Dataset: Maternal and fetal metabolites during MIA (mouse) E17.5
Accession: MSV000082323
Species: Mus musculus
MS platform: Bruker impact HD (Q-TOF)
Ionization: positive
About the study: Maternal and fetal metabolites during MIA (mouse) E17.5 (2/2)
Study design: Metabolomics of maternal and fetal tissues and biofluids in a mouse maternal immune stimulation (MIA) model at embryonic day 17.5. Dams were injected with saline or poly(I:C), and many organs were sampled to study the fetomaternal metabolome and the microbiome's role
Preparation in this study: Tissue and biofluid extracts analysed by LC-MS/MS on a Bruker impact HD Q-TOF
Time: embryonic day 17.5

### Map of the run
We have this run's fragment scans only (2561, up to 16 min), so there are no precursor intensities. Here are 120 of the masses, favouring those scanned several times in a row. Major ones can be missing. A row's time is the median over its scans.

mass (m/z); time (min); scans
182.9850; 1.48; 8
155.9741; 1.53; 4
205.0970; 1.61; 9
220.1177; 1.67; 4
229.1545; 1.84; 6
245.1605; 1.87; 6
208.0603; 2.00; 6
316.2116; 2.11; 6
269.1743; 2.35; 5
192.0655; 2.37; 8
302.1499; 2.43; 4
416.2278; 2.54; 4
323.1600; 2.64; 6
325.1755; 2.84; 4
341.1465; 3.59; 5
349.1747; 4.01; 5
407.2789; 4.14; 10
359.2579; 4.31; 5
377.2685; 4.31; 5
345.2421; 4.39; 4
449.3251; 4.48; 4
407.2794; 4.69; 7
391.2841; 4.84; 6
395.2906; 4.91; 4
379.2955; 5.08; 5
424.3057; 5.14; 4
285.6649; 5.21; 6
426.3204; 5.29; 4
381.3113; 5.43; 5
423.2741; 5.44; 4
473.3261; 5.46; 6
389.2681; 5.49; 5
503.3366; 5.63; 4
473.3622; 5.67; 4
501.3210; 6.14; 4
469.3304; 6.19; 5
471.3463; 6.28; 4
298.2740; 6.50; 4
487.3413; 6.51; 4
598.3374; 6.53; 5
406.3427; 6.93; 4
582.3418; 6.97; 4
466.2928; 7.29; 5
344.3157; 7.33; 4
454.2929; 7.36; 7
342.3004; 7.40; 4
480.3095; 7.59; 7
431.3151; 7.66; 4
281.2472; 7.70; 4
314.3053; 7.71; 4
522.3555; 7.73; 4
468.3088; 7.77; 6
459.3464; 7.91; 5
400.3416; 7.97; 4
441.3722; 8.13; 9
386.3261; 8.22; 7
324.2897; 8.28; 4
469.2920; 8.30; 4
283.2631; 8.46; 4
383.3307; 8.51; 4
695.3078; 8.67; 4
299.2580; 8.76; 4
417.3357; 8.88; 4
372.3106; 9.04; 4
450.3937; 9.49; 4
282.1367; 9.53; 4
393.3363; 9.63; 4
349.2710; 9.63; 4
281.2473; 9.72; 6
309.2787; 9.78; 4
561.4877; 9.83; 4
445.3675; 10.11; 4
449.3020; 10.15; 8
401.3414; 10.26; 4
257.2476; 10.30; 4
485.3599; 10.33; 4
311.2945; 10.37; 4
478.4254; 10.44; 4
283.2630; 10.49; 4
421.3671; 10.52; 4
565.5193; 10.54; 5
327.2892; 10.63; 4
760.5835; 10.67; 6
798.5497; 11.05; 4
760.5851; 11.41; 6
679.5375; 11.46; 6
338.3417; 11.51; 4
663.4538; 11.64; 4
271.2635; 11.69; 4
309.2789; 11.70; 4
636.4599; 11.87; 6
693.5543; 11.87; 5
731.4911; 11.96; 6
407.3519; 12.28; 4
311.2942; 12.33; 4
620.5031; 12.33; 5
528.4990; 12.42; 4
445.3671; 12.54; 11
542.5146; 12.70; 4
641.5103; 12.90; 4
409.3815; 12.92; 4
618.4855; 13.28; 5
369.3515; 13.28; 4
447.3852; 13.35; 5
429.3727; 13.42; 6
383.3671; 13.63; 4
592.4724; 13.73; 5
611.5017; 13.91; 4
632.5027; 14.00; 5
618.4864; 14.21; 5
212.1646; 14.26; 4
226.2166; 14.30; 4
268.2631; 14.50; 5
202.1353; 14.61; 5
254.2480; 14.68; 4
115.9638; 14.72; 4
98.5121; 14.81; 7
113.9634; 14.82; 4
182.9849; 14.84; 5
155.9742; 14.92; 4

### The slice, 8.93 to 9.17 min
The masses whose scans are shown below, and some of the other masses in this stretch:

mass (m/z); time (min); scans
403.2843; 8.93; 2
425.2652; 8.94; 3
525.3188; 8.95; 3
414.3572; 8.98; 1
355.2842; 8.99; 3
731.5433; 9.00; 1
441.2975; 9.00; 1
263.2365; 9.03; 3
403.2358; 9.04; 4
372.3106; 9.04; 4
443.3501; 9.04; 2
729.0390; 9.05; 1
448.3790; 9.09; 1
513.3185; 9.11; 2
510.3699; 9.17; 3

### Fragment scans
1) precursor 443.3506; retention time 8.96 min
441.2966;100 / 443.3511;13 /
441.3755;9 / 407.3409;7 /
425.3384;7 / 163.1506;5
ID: Ion formula probably C29H47O3+. A better scan would help confirm this. Some main peaks are unassigned, so the spectrum may be mixed.

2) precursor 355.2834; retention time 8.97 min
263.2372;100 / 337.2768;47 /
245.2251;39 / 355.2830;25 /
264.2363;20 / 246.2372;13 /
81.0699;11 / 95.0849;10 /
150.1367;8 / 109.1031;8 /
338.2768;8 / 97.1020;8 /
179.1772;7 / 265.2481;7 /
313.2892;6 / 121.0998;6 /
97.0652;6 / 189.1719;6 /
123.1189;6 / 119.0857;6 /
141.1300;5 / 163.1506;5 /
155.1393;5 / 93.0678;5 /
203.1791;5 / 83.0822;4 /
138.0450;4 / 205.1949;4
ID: Likely the lipid MG 18:2 (C21H38O4, [M+H]+).
Peak assignments: 355.2830 precursor | 263.2372 C18H31O+ (C3H8O3 lost) | 205.1949 C15H25+ | 119.0857 C9H11+ | 97.1020 C7H13+ | 97.0652 C6H9O+ | 95.0849 C7H11+ | 81.0699 C6H9+

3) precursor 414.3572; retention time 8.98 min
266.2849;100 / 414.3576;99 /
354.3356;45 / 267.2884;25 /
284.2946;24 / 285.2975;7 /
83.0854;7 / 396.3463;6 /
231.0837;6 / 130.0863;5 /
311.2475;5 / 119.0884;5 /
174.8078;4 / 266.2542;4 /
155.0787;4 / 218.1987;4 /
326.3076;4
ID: The ion is C24H48NO4+.
Peak assignments: 414.3576 precursor | 396.3463 C24H46NO3+ (H2O lost) | 354.3356 C22H44NO2+ (C2H4O2 lost) | 284.2946 C18H38NO+ | 266.2849 C18H36N+ | 130.0863 C6H12NO2+ | 83.0854 C6H11+

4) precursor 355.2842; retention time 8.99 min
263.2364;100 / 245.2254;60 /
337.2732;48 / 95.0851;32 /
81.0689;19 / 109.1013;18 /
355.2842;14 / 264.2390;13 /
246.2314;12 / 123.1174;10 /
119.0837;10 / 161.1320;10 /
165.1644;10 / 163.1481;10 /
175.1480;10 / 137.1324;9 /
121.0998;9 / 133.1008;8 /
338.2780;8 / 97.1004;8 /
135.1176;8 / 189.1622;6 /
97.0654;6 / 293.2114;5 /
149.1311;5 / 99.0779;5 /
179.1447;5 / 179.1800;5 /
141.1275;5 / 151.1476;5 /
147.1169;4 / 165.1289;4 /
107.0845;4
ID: C21H38O4, seen as [M+H]+: MG 18:2. The chain is known only by its carbons and double bonds. Compound class: monoacylglycerol.
Peak assignments: 355.2842 precursor | 337.2732 C21H37O3+ (H2O lost) | 263.2364 C18H31O+ (C3H8O3 lost) | 245.2254 C18H29+ | 179.1800 C13H23+ | 175.1480 C13H19+ | 165.1644 C12H21+ | 163.1481 C12H19+ | 161.1320 C12H17+ | 151.1476 C11H19+ | 147.1169 C11H15+ | 141.1275 C9H17O+ | 137.1324 C10H17+ | 135.1176 C10H15+ | 133.1008 C10H13+ | 123.1174 C9H15+ | 109.1013 C8H13+ | 107.0845 C8H11+ | 97.1004 C7H13+ | 97.0654 C6H9O+ | 95.0851 C7H11+ | 81.0689 C6H9+

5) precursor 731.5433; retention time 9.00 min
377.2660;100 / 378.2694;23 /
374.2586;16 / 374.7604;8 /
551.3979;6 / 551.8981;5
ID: Appears at about the same time as scan 2, and together they fit one molecule, C21H38O4, as [M+H]+ there and [2M+Na]+ here. Lipid MG 18:2 (C21H38O4, [2M+Na]+); chains and positions are not fixed. This ion alone may not settle the call.
Peak assignments: 377.2660 C21H38NaO4+

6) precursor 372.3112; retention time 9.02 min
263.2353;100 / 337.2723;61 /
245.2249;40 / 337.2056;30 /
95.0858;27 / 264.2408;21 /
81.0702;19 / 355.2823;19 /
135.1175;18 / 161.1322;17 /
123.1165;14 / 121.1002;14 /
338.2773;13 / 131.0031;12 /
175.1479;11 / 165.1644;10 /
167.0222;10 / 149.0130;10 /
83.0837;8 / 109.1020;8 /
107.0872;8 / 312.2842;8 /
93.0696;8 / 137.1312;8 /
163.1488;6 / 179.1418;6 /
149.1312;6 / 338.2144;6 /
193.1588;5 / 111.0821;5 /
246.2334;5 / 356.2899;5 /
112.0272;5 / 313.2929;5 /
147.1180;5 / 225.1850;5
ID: Elutes with scan 2, and together they fit one molecule, C21H38O4, as [M+H]+ there and [M+NH4]+ here. That would make the ion C21H42NO4+.

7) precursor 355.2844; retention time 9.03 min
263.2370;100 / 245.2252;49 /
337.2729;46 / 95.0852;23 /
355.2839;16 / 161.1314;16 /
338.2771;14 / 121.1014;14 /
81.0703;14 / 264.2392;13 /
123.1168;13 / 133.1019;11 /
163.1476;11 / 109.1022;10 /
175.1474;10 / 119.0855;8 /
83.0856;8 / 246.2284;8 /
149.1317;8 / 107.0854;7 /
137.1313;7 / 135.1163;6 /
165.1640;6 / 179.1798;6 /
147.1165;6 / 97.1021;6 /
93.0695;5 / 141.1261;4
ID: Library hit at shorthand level: MG 18:2 | C21H38O4 | [M+H]+. (monoacylglycerol).
Peak assignments: 355.2839 precursor | 337.2729 C21H37O3+ (H2O lost) | 263.2370 C18H31O+ (C3H8O3 lost) | 245.2252 C18H29+ | 179.1798 C13H23+ | 175.1474 C13H19+ | 165.1640 C12H21+ | 163.1476 C12H19+ | 161.1314 C12H17+ | 149.1317 C11H17+ | 147.1165 C11H15+ | 135.1163 C10H15+ | 133.1019 C10H13+ | 123.1168 C9H15+ | 121.1014 C9H13+ | 119.0855 C9H11+ | 107.0854 C8H11+ | 97.1021 C7H13+ | 95.0852 C7H11+ | 93.0695 C7H9+ | 83.0856 C6H11+ | 81.0703 C6H9+

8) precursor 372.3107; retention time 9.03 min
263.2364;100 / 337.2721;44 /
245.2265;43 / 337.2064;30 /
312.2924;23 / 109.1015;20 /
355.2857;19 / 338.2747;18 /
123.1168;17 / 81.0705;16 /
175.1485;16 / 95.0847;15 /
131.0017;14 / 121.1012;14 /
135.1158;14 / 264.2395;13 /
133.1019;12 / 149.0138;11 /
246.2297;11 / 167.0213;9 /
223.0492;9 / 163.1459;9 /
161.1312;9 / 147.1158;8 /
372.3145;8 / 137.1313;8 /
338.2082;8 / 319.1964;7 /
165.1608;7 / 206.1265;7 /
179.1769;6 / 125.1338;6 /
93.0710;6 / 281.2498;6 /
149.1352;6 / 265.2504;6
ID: Comes out with scan 2, and together they fit one molecule, C21H38O4, as [M+H]+ there and [M+NH4]+ here. So this ion is probably C21H42NO4+.
Peak assignments: 372.3145 precursor | 263.2364 C18H31O+ | 245.2265 C18H29+ | 175.1485 C13H19+ | 147.1158 C11H15+ | 135.1158 C10H15+ | 133.1019 C10H13+ | 123.1168 C9H15+ | 121.1012 C9H13+ | 109.1015 C8H13+ | 95.0847 C7H11+ | 81.0705 C6H9+

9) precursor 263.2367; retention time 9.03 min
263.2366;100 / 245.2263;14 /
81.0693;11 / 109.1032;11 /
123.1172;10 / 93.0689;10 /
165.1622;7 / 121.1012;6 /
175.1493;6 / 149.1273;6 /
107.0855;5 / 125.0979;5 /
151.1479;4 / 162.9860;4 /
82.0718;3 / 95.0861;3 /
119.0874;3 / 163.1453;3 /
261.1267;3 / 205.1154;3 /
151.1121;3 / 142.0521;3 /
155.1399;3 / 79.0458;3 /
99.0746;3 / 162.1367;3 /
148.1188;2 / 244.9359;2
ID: The ion is C18H31O+. May be an in-source fragment.

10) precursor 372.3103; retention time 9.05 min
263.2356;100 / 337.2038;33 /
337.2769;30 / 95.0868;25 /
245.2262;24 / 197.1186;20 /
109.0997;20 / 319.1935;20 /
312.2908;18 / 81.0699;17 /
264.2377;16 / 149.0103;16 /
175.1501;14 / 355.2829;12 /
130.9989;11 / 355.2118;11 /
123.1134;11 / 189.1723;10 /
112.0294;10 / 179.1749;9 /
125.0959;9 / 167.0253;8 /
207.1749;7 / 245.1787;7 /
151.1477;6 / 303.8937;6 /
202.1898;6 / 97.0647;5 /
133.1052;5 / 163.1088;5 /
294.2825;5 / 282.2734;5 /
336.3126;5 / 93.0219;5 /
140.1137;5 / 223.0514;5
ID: Elutes with scan 2, and the two masses fit one molecule, C21H38O4, as [M+H]+ there and [M+NH4]+ here. The ion is then C21H42NO4+.

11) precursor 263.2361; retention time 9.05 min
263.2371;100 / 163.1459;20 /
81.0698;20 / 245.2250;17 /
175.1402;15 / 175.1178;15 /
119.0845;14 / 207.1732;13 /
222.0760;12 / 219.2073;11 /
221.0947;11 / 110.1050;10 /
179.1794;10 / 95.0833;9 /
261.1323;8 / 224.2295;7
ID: The ion is C18H31O+. A better scan would help confirm this.

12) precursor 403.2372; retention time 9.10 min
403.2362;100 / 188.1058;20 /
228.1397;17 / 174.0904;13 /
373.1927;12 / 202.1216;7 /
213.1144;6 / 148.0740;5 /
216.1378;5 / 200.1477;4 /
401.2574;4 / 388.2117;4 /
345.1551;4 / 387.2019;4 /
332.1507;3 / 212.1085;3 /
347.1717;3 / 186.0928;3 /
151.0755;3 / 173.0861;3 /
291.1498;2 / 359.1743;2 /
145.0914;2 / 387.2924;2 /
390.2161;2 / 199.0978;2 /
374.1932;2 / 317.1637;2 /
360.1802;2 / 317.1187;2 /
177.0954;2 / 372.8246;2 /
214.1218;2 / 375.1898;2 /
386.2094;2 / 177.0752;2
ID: Ranked ion formulas (unconfirmed): C18H35N4O4S+, score 0.47. Small ions: 151.0755 C9H11O2+.

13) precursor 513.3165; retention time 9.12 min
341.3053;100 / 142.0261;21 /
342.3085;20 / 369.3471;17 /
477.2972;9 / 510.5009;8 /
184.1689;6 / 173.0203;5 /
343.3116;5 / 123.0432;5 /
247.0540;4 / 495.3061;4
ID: A weak lead: LPG 18:0, C24H49O9P, [M+H]+.
Peak assignments: 495.3061 C24H48O8P+ (H2O lost) | 477.2972 C24H46O7P+ (2 H2O lost) | 341.3053 C21H41O3+ | 173.0203 C3H10O6P+ | 142.0261 C6H6O4+• | 123.0432 C7H7O2+

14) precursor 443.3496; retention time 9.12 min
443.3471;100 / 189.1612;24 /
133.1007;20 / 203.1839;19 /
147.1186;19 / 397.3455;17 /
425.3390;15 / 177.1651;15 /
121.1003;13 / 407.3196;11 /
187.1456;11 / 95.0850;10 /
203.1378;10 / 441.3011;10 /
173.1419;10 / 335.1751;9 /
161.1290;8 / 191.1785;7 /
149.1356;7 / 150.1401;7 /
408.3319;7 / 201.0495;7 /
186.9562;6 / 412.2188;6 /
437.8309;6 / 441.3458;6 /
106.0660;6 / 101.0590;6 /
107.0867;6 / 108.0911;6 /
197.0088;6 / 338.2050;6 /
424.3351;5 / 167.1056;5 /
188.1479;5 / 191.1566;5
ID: Ion formula probably C27H48NaO3+.

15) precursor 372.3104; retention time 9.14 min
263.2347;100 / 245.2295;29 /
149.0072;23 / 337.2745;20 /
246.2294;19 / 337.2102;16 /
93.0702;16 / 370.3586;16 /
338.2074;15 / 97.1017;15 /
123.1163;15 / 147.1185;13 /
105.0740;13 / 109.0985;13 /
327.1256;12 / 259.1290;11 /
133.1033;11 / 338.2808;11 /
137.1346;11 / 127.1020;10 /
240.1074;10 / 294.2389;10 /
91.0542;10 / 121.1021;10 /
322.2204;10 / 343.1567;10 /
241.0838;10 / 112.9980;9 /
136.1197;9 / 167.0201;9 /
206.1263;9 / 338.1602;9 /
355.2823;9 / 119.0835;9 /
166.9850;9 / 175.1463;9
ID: Elutes with scan 2, and the two masses fit one molecule, C21H38O4, as [M+H]+ there and [M+NH4]+ here. That would make the ion C21H42NO4+.

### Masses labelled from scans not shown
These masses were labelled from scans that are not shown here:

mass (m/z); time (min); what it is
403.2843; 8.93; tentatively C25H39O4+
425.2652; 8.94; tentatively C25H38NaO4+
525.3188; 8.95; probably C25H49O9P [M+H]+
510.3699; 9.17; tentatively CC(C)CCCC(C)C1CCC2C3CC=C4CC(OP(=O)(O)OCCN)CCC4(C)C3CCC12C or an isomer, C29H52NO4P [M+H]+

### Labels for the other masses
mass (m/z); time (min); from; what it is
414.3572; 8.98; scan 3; C24H48NO4+
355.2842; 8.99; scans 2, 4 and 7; likely MG 18:2, C21H38O4 [M+H]+
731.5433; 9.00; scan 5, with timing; probably [2M+Na]+ of the molecule that gives 355.2842 (likely MG 18:2)
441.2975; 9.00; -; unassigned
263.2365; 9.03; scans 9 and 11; probably C18H31O+
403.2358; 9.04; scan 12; unassigned
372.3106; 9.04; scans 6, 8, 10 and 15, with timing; probably [M+NH4]+ of the molecule that gives 355.2842 (likely MG 18:2)
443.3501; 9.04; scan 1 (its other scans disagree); tentatively C29H47O3+ (the spectrum may be mixed)
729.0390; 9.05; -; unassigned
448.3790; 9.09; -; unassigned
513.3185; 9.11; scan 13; tentatively LPG 18:0, C24H49O9P [M+H]+

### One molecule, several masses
- At 8.99 min, 3 masses probably come from one molecule, likely MG 18:2 (C21H38O4): 355.2842 [M+H]+, 372.3106 [M+NH4]+ and 731.5433 [2M+Na]+.